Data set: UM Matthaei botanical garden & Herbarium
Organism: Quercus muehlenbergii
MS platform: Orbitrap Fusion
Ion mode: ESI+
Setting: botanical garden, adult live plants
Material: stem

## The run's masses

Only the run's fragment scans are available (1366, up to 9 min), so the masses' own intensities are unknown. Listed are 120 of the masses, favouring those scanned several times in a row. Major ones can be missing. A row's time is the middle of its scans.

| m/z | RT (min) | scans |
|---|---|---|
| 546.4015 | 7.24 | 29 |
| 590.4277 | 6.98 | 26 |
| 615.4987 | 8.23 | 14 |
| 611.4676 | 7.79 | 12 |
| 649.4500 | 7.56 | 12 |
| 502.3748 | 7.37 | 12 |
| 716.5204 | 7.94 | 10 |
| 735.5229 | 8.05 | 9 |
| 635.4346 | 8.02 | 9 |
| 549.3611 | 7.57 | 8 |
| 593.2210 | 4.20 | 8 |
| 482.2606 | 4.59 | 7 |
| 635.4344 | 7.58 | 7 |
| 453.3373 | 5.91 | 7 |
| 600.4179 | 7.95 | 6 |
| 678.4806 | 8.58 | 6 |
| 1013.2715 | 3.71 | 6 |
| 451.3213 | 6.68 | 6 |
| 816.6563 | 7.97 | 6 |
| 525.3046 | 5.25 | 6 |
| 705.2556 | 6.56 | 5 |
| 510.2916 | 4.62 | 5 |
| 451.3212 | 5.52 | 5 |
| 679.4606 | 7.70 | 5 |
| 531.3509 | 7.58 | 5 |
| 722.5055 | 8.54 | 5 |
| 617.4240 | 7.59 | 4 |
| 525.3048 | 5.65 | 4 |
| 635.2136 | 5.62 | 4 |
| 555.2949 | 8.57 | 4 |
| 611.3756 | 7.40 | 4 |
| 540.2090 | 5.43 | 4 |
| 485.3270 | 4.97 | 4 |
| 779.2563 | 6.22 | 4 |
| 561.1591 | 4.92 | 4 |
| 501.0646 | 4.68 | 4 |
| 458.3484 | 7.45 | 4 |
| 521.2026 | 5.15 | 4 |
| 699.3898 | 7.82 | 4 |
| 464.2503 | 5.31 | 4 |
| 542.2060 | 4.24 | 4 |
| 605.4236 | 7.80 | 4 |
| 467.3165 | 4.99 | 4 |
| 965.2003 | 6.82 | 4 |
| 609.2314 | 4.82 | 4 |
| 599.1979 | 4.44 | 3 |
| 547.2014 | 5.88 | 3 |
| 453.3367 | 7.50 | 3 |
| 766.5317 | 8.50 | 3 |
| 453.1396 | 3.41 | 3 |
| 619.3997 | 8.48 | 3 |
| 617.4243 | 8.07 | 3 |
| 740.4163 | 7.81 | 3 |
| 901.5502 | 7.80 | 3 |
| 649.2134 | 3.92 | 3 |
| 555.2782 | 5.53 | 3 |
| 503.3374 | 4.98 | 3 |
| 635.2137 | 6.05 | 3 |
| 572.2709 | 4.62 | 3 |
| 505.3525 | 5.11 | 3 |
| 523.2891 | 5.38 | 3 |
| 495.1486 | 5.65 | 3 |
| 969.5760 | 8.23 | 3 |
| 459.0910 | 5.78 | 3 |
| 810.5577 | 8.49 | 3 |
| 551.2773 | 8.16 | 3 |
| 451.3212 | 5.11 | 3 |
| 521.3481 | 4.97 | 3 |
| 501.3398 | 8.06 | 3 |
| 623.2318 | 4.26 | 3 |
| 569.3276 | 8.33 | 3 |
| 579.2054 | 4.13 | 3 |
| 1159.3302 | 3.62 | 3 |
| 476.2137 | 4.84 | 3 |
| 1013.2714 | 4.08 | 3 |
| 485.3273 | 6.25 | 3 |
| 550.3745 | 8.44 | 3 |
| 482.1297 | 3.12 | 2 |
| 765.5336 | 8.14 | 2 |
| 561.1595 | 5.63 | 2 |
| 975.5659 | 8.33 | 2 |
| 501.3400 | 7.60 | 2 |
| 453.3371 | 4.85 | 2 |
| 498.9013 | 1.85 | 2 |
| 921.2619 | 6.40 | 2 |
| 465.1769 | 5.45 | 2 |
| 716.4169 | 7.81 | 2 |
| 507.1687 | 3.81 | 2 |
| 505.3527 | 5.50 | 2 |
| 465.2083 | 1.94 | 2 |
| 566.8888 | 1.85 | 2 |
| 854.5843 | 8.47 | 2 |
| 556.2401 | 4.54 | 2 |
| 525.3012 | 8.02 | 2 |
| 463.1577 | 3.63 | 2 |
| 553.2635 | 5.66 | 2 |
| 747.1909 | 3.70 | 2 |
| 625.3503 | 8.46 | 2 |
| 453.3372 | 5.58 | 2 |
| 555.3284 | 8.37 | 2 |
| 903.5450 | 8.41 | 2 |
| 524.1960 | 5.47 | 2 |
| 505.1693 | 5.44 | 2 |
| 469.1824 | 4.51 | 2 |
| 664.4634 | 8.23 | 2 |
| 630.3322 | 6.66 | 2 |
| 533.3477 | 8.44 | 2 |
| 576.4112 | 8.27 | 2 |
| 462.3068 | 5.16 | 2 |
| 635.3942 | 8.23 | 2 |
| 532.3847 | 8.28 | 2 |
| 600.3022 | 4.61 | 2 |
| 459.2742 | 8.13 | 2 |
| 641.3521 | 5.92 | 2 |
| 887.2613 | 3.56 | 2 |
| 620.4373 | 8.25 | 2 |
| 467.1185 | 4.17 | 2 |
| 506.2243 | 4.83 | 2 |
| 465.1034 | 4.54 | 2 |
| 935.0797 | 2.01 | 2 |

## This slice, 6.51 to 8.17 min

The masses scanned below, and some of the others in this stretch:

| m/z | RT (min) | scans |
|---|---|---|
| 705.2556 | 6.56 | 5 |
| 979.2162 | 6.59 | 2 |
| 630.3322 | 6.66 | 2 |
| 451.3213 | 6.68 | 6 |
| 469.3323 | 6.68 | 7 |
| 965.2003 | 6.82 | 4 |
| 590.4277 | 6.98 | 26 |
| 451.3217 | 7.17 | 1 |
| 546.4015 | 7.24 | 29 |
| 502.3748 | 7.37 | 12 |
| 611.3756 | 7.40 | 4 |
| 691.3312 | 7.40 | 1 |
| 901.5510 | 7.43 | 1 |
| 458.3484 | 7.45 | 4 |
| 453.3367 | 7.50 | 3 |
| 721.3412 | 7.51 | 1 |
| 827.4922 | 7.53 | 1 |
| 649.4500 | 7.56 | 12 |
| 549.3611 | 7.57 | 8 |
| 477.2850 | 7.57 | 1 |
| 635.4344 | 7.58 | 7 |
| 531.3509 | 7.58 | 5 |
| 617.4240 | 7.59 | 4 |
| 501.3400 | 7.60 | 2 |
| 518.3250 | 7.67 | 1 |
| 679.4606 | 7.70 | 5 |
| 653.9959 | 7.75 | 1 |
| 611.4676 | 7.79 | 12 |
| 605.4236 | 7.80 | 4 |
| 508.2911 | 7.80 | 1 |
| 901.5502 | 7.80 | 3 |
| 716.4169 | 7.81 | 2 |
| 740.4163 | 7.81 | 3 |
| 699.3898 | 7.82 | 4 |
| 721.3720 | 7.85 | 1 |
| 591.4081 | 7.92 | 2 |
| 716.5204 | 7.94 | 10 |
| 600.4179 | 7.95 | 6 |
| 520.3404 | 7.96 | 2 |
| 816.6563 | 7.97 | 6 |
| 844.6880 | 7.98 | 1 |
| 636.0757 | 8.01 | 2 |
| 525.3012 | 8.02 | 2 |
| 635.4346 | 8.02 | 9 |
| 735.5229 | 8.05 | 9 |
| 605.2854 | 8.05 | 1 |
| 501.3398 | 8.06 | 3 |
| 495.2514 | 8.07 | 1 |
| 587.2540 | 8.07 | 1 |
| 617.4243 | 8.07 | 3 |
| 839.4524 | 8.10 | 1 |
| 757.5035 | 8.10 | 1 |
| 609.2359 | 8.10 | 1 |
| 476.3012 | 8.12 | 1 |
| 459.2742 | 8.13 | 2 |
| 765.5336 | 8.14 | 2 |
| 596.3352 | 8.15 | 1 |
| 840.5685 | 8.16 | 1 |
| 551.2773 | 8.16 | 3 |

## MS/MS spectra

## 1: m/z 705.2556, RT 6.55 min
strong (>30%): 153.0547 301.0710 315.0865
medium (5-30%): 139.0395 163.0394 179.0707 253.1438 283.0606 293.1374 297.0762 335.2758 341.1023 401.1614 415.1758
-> Tentative composition C38H41O13+.
Peak formulas, by exact mass:
  415.1758 = C23H27O7+
  401.1614 = C22H25O7+
  341.1023 = C19H17O6+
  315.0865 = C17H15O6+
  301.0710 = C16H13O6+
  297.0762 = C17H13O5+
  293.1374 = C16H21O5+
  283.0606 = C16H11O5+
  253.1438 = C14H21O4+
  179.0707 = C10H11O3+
  163.0394 = C9H7O3+
  153.0547 = C8H9O3+
  139.0395 = C7H7O3+

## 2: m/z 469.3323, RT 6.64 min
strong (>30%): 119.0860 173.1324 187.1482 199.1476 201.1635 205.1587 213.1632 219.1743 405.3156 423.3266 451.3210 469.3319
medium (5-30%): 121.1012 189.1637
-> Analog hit: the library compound | C=C(C)C1CCC2(C(=O)O)CCC3(C)C(CCC4C5(C)CCC(=O)C(C)(C)C5C(O)CC43C)C12 | [M+H]+ | delta -2.0157 | -H2. 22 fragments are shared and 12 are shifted. Formula C30H44O4, [M+H]+. Most simply two fewer hydrogens (one more ring or double bond), position undetermined. The formula is firmer than the structure.
Peak formulas, by exact mass:
  469.3319 = precursor
  451.3210 = C30H43O3+ loss of H2O
  405.3156 = C29H41O+ loss of CH2O2 + H2O
  219.1743 = C15H23O+
  213.1632 = C16H21+
  205.1587 = C14H21O+
  201.1635 = C15H21+
  199.1476 = C15H19+
  189.1637 = C14H21+
  187.1482 = C14H19+
  173.1324 = C13H17+
  121.1012 = C9H13+
  119.0860 = C9H11+

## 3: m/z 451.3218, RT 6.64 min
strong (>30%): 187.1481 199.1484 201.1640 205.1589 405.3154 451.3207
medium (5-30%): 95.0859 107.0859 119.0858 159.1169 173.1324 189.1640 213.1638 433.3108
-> Composition C30H43O3+; not identified further. Likely class: Prenol lipids.
Peak formulas, by exact mass:
  451.3207 = precursor
  433.3108 = C30H41O2+ loss of H2O
  405.3154 = C29H41O+ loss of CH2O2
  213.1638 = C16H21+
  205.1589 = C14H21O+
  201.1640 = C15H21+
  199.1484 = C15H19+
  189.1640 = C14H21+
  187.1481 = C14H19+
  173.1324 = C13H17+
  159.1169 = C12H15+
  119.0858 = C9H11+
  107.0859 = C8H11+
  95.0859 = C7H11+

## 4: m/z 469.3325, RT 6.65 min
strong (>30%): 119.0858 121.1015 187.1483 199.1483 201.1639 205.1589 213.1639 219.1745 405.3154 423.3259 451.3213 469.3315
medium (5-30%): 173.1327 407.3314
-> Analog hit: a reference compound | C=C(C)C1CCC2(C(=O)O)CCC3(C)C(CCC4C5(C)CCC(=O)C(C)(C)C5C(O)CC43C)C12 | [M+H]+ | delta -2.0157 | -H2. 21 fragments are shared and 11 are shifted. Formula C30H44O4, [M+H]+. The formula is firmer than the structure.
Peak formulas, by exact mass:
  469.3315 = precursor
  451.3213 = C30H43O3+ loss of H2O
  407.3314 = C29H43O+ loss of CH2O3
  405.3154 = C29H41O+ loss of CH2O2 + H2O
  219.1745 = C15H23O+
  213.1639 = C16H21+
  205.1589 = C14H21O+
  201.1639 = C15H21+
  199.1483 = C15H19+
  187.1483 = C14H19+
  173.1327 = C13H17+
  121.1015 = C9H13+
  119.0858 = C9H11+

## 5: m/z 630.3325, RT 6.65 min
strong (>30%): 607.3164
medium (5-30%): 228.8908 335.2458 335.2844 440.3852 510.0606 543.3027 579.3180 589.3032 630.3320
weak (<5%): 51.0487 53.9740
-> Tentative composition C33H50NaO10+. What was isolated is the M+1 isotope of that ion.

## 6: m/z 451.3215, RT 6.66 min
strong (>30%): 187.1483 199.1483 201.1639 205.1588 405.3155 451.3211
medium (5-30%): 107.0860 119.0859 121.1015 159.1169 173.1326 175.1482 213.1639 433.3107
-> Composition C30H43O3+; not identified further. Likely class: Prenol lipids.
Peak formulas, by exact mass:
  451.3211 = precursor
  433.3107 = C30H41O2+ loss of H2O
  405.3155 = C29H41O+ loss of CH2O2
  213.1639 = C16H21+
  205.1588 = C14H21O+
  201.1639 = C15H21+
  199.1483 = C15H19+
  187.1483 = C14H19+
  175.1482 = C13H19+
  173.1326 = C13H17+
  159.1169 = C12H15+
  121.1015 = C9H13+
  119.0859 = C9H11+
  107.0860 = C8H11+

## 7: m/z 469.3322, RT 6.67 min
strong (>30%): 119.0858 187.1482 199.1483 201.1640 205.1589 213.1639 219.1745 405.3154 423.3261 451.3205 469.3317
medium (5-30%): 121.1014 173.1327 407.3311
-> Level 3: related to the [M+H]+ ion of a known compound, C=C(C)C1CCC2(C(=O)O)CCC3(C)C(CCC4C5(C)CCC(=O)C(C)(C)C5C(O)CC43C)C12, with -H2 (-2.0157 Da). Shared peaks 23, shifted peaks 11. Likely C30H44O4, observed as [M+H]+. Reads as two fewer hydrogens (one more ring or double bond). The formula is firmer than the structure.
Peak formulas, by exact mass:
  469.3317 = precursor
  451.3205 = C30H43O3+ loss of H2O
  407.3311 = C29H43O+ loss of CH2O3
  405.3154 = C29H41O+ loss of CH2O2 + H2O
  219.1745 = C15H23O+
  213.1639 = C16H21+
  205.1589 = C14H21O+
  201.1640 = C15H21+
  199.1483 = C15H19+
  187.1482 = C14H19+
  173.1327 = C13H17+
  121.1014 = C9H13+
  119.0858 = C9H11+

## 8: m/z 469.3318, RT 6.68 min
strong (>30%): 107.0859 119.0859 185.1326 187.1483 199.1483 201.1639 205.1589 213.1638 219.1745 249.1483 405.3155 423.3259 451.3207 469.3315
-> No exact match. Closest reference: Asiatic Acid, CC1CCC2(C(=O)O)CCC3(C)C(=CCC4C5(C)CC(O)C(O)C(C)(CO)C5CCC43C)C2C1C ([M+H-H2O]+ 471.3469), shifted by -2.0157 (-H2). (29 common, 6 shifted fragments) Ion formula C30H45O4+. The formula is firmer than the structure.
Peak formulas, by exact mass:
  469.3315 = precursor
  451.3207 = C30H43O3+ loss of H2O
  423.3259 = C29H43O2+ loss of CH2O2
  405.3155 = C29H41O+ loss of CH2O2 + H2O
  219.1745 = C15H23O+
  213.1638 = C16H21+
  205.1589 = C14H21O+
  201.1639 = C15H21+
  199.1483 = C15H19+
  187.1483 = C14H19+
  185.1326 = C14H17+
  119.0859 = C9H11+
  107.0859 = C8H11+

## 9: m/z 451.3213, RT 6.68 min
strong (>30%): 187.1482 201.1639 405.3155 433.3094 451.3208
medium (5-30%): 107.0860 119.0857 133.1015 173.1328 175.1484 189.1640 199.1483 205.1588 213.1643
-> Composition C30H43O3+; not identified further. Likely class: Prenol lipids.
Peak formulas, by exact mass:
  451.3208 = precursor
  433.3094 = C30H41O2+ loss of H2O
  405.3155 = C29H41O+ loss of CH2O2
  213.1643 = C16H21+
  205.1588 = C14H21O+
  201.1639 = C15H21+
  199.1483 = C15H19+
  189.1640 = C14H21+
  187.1482 = C14H19+
  175.1484 = C13H19+
  173.1328 = C13H17+
  133.1015 = C10H13+
  119.0857 = C9H11+
  107.0860 = C8H11+

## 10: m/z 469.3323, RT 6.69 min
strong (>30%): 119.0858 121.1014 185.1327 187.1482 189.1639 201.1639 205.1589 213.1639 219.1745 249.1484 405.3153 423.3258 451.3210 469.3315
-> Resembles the [M+H]+ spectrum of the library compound (C=C(C)C1CCC2(C(=O)O)CCC3(C)C(CCC4C5(C)CCC(=O)C(C)(C)C5C(O)CC43C)C12, m/z 471.3469); the precursor differs by -H2. (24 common, 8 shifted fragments) That gives C30H44O4 ([M+H]+). The scaffold is a hypothesis.
Peak formulas, by exact mass:
  469.3315 = precursor
  451.3210 = C30H43O3+ loss of H2O
  405.3153 = C29H41O+ loss of CH2O2 + H2O
  219.1745 = C15H23O+
  213.1639 = C16H21+
  205.1589 = C14H21O+
  201.1639 = C15H21+
  189.1639 = C14H21+
  187.1482 = C14H19+
  185.1327 = C14H17+
  121.1014 = C9H13+
  119.0858 = C9H11+

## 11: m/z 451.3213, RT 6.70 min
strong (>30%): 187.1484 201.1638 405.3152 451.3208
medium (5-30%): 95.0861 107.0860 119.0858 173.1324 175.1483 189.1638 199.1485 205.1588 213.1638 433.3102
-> Composition C30H43O3+; not identified further.
Peak formulas, by exact mass:
  451.3208 = precursor
  433.3102 = C30H41O2+ loss of H2O
  405.3152 = C29H41O+ loss of CH2O2
  213.1638 = C16H21+
  205.1588 = C14H21O+
  201.1638 = C15H21+
  199.1485 = C15H19+
  189.1638 = C14H21+
  187.1484 = C14H19+
  175.1483 = C13H19+
  173.1324 = C13H17+
  119.0858 = C9H11+
  107.0860 = C8H11+
  95.0861 = C7H11+

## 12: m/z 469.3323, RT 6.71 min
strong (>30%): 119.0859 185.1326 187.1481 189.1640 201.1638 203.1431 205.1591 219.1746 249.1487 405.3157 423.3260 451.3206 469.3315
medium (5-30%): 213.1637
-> Level 3: related to the [M+H]+ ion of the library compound, C=C(C)C1CCC2(C(=O)O)CCC3(C)C(CCC4C5(C)CCC(=O)C(C)(C)C5C(O)CC43C)C12, with -H2 (-2.0157 Da). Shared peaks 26, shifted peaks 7. Formula C30H44O4, [M+H]+. The scaffold is a hypothesis.
Peak formulas, by exact mass:
  469.3315 = precursor
  451.3206 = C30H43O3+ loss of H2O
  405.3157 = C29H41O+ loss of CH2O2 + H2O
  219.1746 = C15H23O+
  213.1637 = C16H21+
  205.1591 = C14H21O+
  203.1431 = C14H19O+
  201.1638 = C15H21+
  189.1640 = C14H21+
  187.1481 = C14H19+
  185.1326 = C14H17+
  119.0859 = C9H11+

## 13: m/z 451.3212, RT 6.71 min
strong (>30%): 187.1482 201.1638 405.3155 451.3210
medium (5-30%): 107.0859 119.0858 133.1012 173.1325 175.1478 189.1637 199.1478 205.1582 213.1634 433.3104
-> Composition C30H43O3+; not identified further. Likely class: Prenol lipids.
Peak formulas, by exact mass:
  451.3210 = precursor
  433.3104 = C30H41O2+ loss of H2O
  405.3155 = C29H41O+ loss of CH2O2
  213.1634 = C16H21+
  205.1582 = C14H21O+
  201.1638 = C15H21+
  199.1478 = C15H19+
  189.1637 = C14H21+
  187.1482 = C14H19+
  175.1478 = C13H19+
  173.1325 = C13H17+
  133.1012 = C10H13+
  119.0858 = C9H11+
  107.0859 = C8H11+

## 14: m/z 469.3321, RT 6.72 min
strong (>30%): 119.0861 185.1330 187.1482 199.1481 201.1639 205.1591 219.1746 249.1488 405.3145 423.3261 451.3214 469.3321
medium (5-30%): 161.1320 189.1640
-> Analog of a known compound (C=C(C)C1CCC2(C(=O)O)CCC3(C)C(CCC4C5(C)CCC(=O)C(C)(C)C5C(O)CC43C)C12); mass difference -2.0157, -H2. (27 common, 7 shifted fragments) So [M+H]+ of C30H44O4. The link is tentative.
Peak formulas, by exact mass:
  469.3321 = precursor
  451.3214 = C30H43O3+ loss of H2O
  405.3145 = C29H41O+ loss of CH2O2 + H2O
  219.1746 = C15H23O+
  205.1591 = C14H21O+
  201.1639 = C15H21+
  199.1481 = C15H19+
  189.1640 = C14H21+
  187.1482 = C14H19+
  185.1330 = C14H17+
  161.1320 = C12H17+
  119.0861 = C9H11+

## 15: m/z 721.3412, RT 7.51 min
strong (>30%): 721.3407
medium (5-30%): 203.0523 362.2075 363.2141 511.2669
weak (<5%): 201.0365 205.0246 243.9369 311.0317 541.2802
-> Tentative composition C35H54NaO14+.
Peak formulas, by exact mass:
  721.3407 = precursor
  541.2802 = C29H42NaO8+ loss of C6H12O6
  511.2669 = C28H40NaO7+
  363.2141 = C19H32NaO5+
  203.0523 = C6H12NaO6+
  201.0365 = C6H10NaO6+

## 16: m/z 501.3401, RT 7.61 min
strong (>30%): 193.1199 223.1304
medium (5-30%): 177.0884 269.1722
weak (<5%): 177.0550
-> Formula candidates: C25H50NaO8+ 0.25.

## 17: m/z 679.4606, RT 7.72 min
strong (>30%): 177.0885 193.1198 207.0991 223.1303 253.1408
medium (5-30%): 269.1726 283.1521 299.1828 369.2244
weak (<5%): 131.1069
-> [M+Na]+ of C33H68O12, probably PPG (11), CC(O)COC(C)COC(C)COC(C)COC(C)COC(C)COC(C)COC(C)COC(C)COC(C)COC(C)CO. This ion alone may not settle the call.
Peak formulas, by exact mass:
  299.1828 = C14H28NaO5+
  269.1726 = C13H26NaO4+
  131.1069 = C7H15O2+

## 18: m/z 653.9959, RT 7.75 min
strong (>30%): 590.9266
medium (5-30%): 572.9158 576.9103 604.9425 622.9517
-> Likely inorganic or metal-containing ion.

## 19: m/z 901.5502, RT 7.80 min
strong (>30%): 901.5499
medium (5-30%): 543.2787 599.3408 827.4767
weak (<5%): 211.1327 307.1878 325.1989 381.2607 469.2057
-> Tentative composition C55H73N4O7+. This ion alone may not settle the call.
Peak formulas, by exact mass:
  901.5499 = precursor
  827.4767 = C51H63N4O6+ loss of C4H10O
  599.3408 = C39H43N4O2+
  543.2787 = C35H35N4O2+
  469.2057 = C33H27NO2+•
  381.2607 = C17H37N2O7+
  325.1989 = C13H29N2O7+
  307.1878 = C13H27N2O6+
  211.1327 = C12H19O3+

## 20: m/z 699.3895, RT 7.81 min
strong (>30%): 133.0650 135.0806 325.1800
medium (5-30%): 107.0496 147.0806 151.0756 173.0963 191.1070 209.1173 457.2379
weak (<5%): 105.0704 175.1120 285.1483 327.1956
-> Tentatively CCCCOCC(O)COc1ccc(C(C)(C)c2ccc(OCC(O)COc3ccc(C(C)(C)c4ccc(OCC5CO5)cc4)cc3)cc2)cc1 or a related isomer (C43H54O8, [M+H]+). Likely class: Benzene and substituted derivatives.
Peak formulas, by exact mass:
  457.2379 = C30H33O4+
  327.1956 = C21H27O3+
  325.1800 = C21H25O3+
  285.1483 = C18H21O3+
  209.1173 = C12H17O3+
  191.1070 = C12H15O2+
  175.1120 = C12H15O+
  173.0963 = C12H13O+
  151.0756 = C9H11O2+
  147.0806 = C10H11O+
  135.0806 = C9H11O+
  133.0650 = C9H9O+
  107.0496 = C7H7O+
  105.0704 = C8H9+
Ranked candidates for C43H54O8 [M+H]+:
  40% CCCCOCC(O)COc1ccc(C(C)(C)c2ccc(OCC(O)COc3ccc(C(C)(C)c4ccc(OCC5CO5)cc4)cc3)cc2)cc1
  12% CC(C)COCC(O)COc1ccc(C(C)(C)c2ccc(OCC(O)COc3ccc(C(C)(C)c4ccc(OCC5CO5)cc4)cc3)cc2)cc1
  48% other

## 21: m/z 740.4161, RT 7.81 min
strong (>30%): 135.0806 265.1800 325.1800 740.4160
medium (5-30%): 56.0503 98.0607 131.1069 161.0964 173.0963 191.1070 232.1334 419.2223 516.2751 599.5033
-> Tentative composition C45H58NO8+.
Peak formulas, by exact mass:
  740.4160 = precursor
  516.2751 = C32H38NO5+
  419.2223 = C27H31O4+
  325.1800 = C21H25O3+
  265.1800 = C16H25O3+
  232.1334 = C14H18NO2+
  191.1070 = C12H15O2+
  173.0963 = C12H13O+
  161.0964 = C11H13O+
  135.0806 = C9H11O+
  131.1069 = C7H15O2+
  98.0607 = C5H8NO+
  56.0503 = C3H6N+

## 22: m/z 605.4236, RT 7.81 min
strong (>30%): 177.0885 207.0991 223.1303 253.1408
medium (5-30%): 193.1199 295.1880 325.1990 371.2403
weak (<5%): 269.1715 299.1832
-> Formula candidates: C30H62NaO10+ 0.08.

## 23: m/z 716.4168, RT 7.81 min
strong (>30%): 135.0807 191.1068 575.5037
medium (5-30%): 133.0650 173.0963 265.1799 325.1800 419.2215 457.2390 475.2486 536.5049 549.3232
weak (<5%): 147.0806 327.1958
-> Elutes with scan 20, and together they fit one molecule, C43H54O8, as [M+H]+ there and [M+NH4]+ here. Tentatively CCCCOCC(O)COc1ccc(C(C)(C)c2ccc(OCC(O)COc3ccc(C(C)(C)c4ccc(OCC5CO5)cc4)cc3)cc2)cc1 or a related isomer (C43H54O8, [M+NH4]+). Likely class: Benzene and substituted derivatives.
Peak formulas, by exact mass:
  549.3232 = C34H45O6+ loss of C9H13NO2
  475.2486 = C30H35O5+
  457.2390 = C30H33O4+
  419.2215 = C27H31O4+
  327.1958 = C21H27O3+
  325.1800 = C21H25O3+
  265.1799 = C16H25O3+
  191.1068 = C12H15O2+
  173.0963 = C12H13O+
  147.0806 = C10H11O+
  135.0807 = C9H11O+
  133.0650 = C9H9O+
Ranked candidates for C43H54O8 [M+NH4]+:
  37% CCCCOCC(O)COc1ccc(C(C)(C)c2ccc(OCC(O)COc3ccc(C(C)(C)c4ccc(OCC5CO5)cc4)cc3)cc2)cc1
  15% CC(C)COCC(O)COc1ccc(C(C)(C)c2ccc(OCC(O)COc3ccc(C(C)(C)c4ccc(OCC5CO5)cc4)cc3)cc2)cc1
  48% other

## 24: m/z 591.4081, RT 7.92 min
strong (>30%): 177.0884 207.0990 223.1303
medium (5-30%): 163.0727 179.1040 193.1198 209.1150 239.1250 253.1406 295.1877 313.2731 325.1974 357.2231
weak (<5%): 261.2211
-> No annotation.

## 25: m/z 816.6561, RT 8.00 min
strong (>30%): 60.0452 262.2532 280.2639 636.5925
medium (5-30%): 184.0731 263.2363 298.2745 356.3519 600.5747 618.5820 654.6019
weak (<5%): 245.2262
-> A weak lead: HexCer 40:1;O4, C46H89NO10, [M+H]+.
Peak formulas, by exact mass:
  654.6019 = C40H80NO5+ loss of C6H10O5
  636.5925 = C40H78NO4+ loss of C6H12O6
  618.5820 = C40H76NO3+ loss of C6H14O7
  356.3519 = C22H46NO2+
  298.2745 = C18H36NO2+
  280.2639 = C18H34NO+
  263.2363 = C18H31O+
  262.2532 = C18H32N+
  245.2262 = C18H29+
  60.0452 = C2H6NO+

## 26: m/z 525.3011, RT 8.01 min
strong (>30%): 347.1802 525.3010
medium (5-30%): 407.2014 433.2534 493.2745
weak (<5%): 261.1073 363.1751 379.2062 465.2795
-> Mass differences fit CH4O to 493.2745, C2H4O2 to 465.2795. Formula candidates: C35H41O4+ 0.50.

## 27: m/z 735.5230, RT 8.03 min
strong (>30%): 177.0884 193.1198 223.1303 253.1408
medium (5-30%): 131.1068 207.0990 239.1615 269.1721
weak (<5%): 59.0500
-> Low-mass fragments fit 131.1068 C7H15O2+. Formula candidates: C37H76NaO12+ 0.25.

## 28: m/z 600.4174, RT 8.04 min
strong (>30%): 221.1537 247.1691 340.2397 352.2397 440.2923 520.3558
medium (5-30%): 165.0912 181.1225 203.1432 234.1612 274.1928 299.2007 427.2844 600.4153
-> Formula candidates: C36H59NO4P+ 0.17.

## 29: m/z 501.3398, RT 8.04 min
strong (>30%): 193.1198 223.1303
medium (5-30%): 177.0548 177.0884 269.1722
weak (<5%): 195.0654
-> Formula candidates: C25H50NaO8+ 0.26.

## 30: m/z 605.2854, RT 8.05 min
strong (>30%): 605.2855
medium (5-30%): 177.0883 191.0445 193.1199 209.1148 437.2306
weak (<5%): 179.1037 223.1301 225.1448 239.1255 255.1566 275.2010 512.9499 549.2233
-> Tentative composition C30H47NaO9P+. This ion alone may not settle the call.
Peak formulas, by exact mass:
  605.2855 = precursor
  549.2233 = C26H39NaO9P+ loss of C4H8
  275.2010 = C18H27O2+
  255.1566 = C12H24NaO4+
  239.1255 = C11H20NaO4+
  223.1301 = C11H20NaO3+
  209.1148 = C10H18NaO3+
  193.1199 = C10H18NaO2+
  191.0445 = C5H13NaO4P+
  179.1037 = C9H16NaO2+
  177.0883 = C9H14NaO2+

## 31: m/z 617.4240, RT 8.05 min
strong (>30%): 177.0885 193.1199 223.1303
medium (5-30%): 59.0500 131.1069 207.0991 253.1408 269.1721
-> Low-mass fragments fit 131.1069 C7H15O2+, 59.0500 C3H7O+.

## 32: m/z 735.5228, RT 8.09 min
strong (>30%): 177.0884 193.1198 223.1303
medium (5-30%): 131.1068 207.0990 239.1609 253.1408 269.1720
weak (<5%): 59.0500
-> Low-mass fragments fit 131.1068 C7H15O2+. Formula candidates: C37H76NaO12+ 0.25.

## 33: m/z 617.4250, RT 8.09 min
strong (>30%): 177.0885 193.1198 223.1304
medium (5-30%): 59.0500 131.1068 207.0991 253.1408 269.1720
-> Low-mass fragments fit 131.1068 C7H15O2+, 59.0500 C3H7O+.

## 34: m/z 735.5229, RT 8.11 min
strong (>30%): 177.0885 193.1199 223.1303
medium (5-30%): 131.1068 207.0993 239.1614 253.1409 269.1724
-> Low-mass fragments fit 131.1068 C7H15O2+. Formula candidates: C37H76NaO12+ 0.25.

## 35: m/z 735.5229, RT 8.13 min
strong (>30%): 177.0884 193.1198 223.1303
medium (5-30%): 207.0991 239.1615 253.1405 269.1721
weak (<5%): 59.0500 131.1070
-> Formula candidates: C37H76NaO12+ 0.25.

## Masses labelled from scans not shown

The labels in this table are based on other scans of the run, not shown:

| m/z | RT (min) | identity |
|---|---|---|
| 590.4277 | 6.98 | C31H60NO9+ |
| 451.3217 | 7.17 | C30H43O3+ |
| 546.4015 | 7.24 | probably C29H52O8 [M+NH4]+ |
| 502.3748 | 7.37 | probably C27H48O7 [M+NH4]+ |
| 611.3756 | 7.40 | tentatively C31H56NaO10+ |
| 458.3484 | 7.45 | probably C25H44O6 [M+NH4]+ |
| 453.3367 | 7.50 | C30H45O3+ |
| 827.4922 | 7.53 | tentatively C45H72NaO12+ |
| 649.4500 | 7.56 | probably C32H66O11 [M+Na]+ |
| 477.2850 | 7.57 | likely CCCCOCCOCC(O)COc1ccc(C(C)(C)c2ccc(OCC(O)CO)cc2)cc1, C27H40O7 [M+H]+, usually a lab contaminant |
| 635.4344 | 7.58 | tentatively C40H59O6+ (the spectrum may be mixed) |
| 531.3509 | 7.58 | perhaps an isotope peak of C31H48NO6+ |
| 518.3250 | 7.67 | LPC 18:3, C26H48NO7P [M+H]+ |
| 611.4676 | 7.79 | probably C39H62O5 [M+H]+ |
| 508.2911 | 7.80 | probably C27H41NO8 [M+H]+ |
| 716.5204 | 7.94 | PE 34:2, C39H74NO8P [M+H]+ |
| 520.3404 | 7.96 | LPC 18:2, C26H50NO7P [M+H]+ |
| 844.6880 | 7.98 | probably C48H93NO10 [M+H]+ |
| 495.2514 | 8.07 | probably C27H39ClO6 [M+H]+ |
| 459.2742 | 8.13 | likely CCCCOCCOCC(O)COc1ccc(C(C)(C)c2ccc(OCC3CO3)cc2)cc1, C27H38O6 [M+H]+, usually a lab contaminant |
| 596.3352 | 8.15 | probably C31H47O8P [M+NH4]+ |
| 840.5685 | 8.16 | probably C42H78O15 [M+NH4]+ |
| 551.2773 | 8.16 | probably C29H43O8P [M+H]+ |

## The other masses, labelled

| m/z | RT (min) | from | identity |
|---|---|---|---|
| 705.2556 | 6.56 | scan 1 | tentatively C38H41O13+ |
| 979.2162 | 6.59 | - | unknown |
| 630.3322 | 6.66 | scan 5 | perhaps an isotope peak of C33H50NaO10+ |
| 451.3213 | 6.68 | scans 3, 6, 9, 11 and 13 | C30H43O3+ |
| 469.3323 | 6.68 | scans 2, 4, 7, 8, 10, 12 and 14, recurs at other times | probably C30H44O4 [M+H]+ (perhaps background, or a peak's tail) |
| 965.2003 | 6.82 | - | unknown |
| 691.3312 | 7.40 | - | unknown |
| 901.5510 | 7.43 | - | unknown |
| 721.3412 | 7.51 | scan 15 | tentatively C35H54NaO14+ |
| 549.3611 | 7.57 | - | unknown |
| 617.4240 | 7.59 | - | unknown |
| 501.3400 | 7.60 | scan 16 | unknown |
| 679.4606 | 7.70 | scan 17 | likely PPG (11), C33H68O12 [M+Na]+, usually a lab contaminant |
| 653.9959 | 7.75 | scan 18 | probably an inorganic or metal-containing ion |
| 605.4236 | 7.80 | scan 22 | unknown |
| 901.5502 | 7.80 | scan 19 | tentatively C55H73N4O7+ |
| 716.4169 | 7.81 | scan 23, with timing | probably [M+NH4]+ of the molecule that gives 699.3898 (C43H54O8) |
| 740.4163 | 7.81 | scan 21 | tentatively C45H58NO8+ |
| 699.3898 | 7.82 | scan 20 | tentatively CCCCOCC(O)COc1ccc(C(C)(C)c2ccc(OCC(O)COc3ccc(C(C)(C)c4ccc(OCC5CO5)cc4)cc3)cc2)cc1 or an isomer, C43H54O8 [M+H]+ |
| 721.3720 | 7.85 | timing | probably [M+Na]+ of the molecule that gives 699.3898 (C43H54O8) |
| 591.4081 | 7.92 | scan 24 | unknown |
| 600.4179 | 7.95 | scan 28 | unknown |
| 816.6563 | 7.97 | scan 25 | tentatively HexCer 40:1;O4, C46H89NO10 [M+H]+ |
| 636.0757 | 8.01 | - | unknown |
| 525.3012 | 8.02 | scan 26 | unknown |
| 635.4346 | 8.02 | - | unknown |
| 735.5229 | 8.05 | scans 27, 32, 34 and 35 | unknown |
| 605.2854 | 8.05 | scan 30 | tentatively C30H47NaO9P+ |
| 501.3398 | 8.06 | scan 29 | unknown |
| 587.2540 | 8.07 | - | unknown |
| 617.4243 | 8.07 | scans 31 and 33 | unknown |
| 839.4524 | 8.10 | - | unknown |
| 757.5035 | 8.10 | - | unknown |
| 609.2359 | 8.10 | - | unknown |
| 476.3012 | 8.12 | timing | probably [M+NH4]+ of the molecule that gives 459.2742 (C27H38O6), usually a lab contaminant |
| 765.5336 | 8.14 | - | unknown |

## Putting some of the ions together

- At 7.82 min, 3 masses probably come from one molecule, tentatively CCCCOCC(O)COc1ccc(C(C)(C)c2ccc(OCC(O)COc3ccc(C(C)(C)c4ccc(OCC5CO5)cc4)cc3)cc2)cc1 or an isomer (C43H54O8): 699.3898 [M+H]+, 721.3720 [M+Na]+ and 716.4169 [M+NH4]+.
- At 8.13 min, 2 masses probably come from one molecule, likely CCCCOCCOCC(O)COc1ccc(C(C)(C)c2ccc(OCC3CO3)cc2)cc1 (C27H38O6), usually a lab contaminant: 459.2742 [M+H]+ and 476.3012 [M+NH4]+.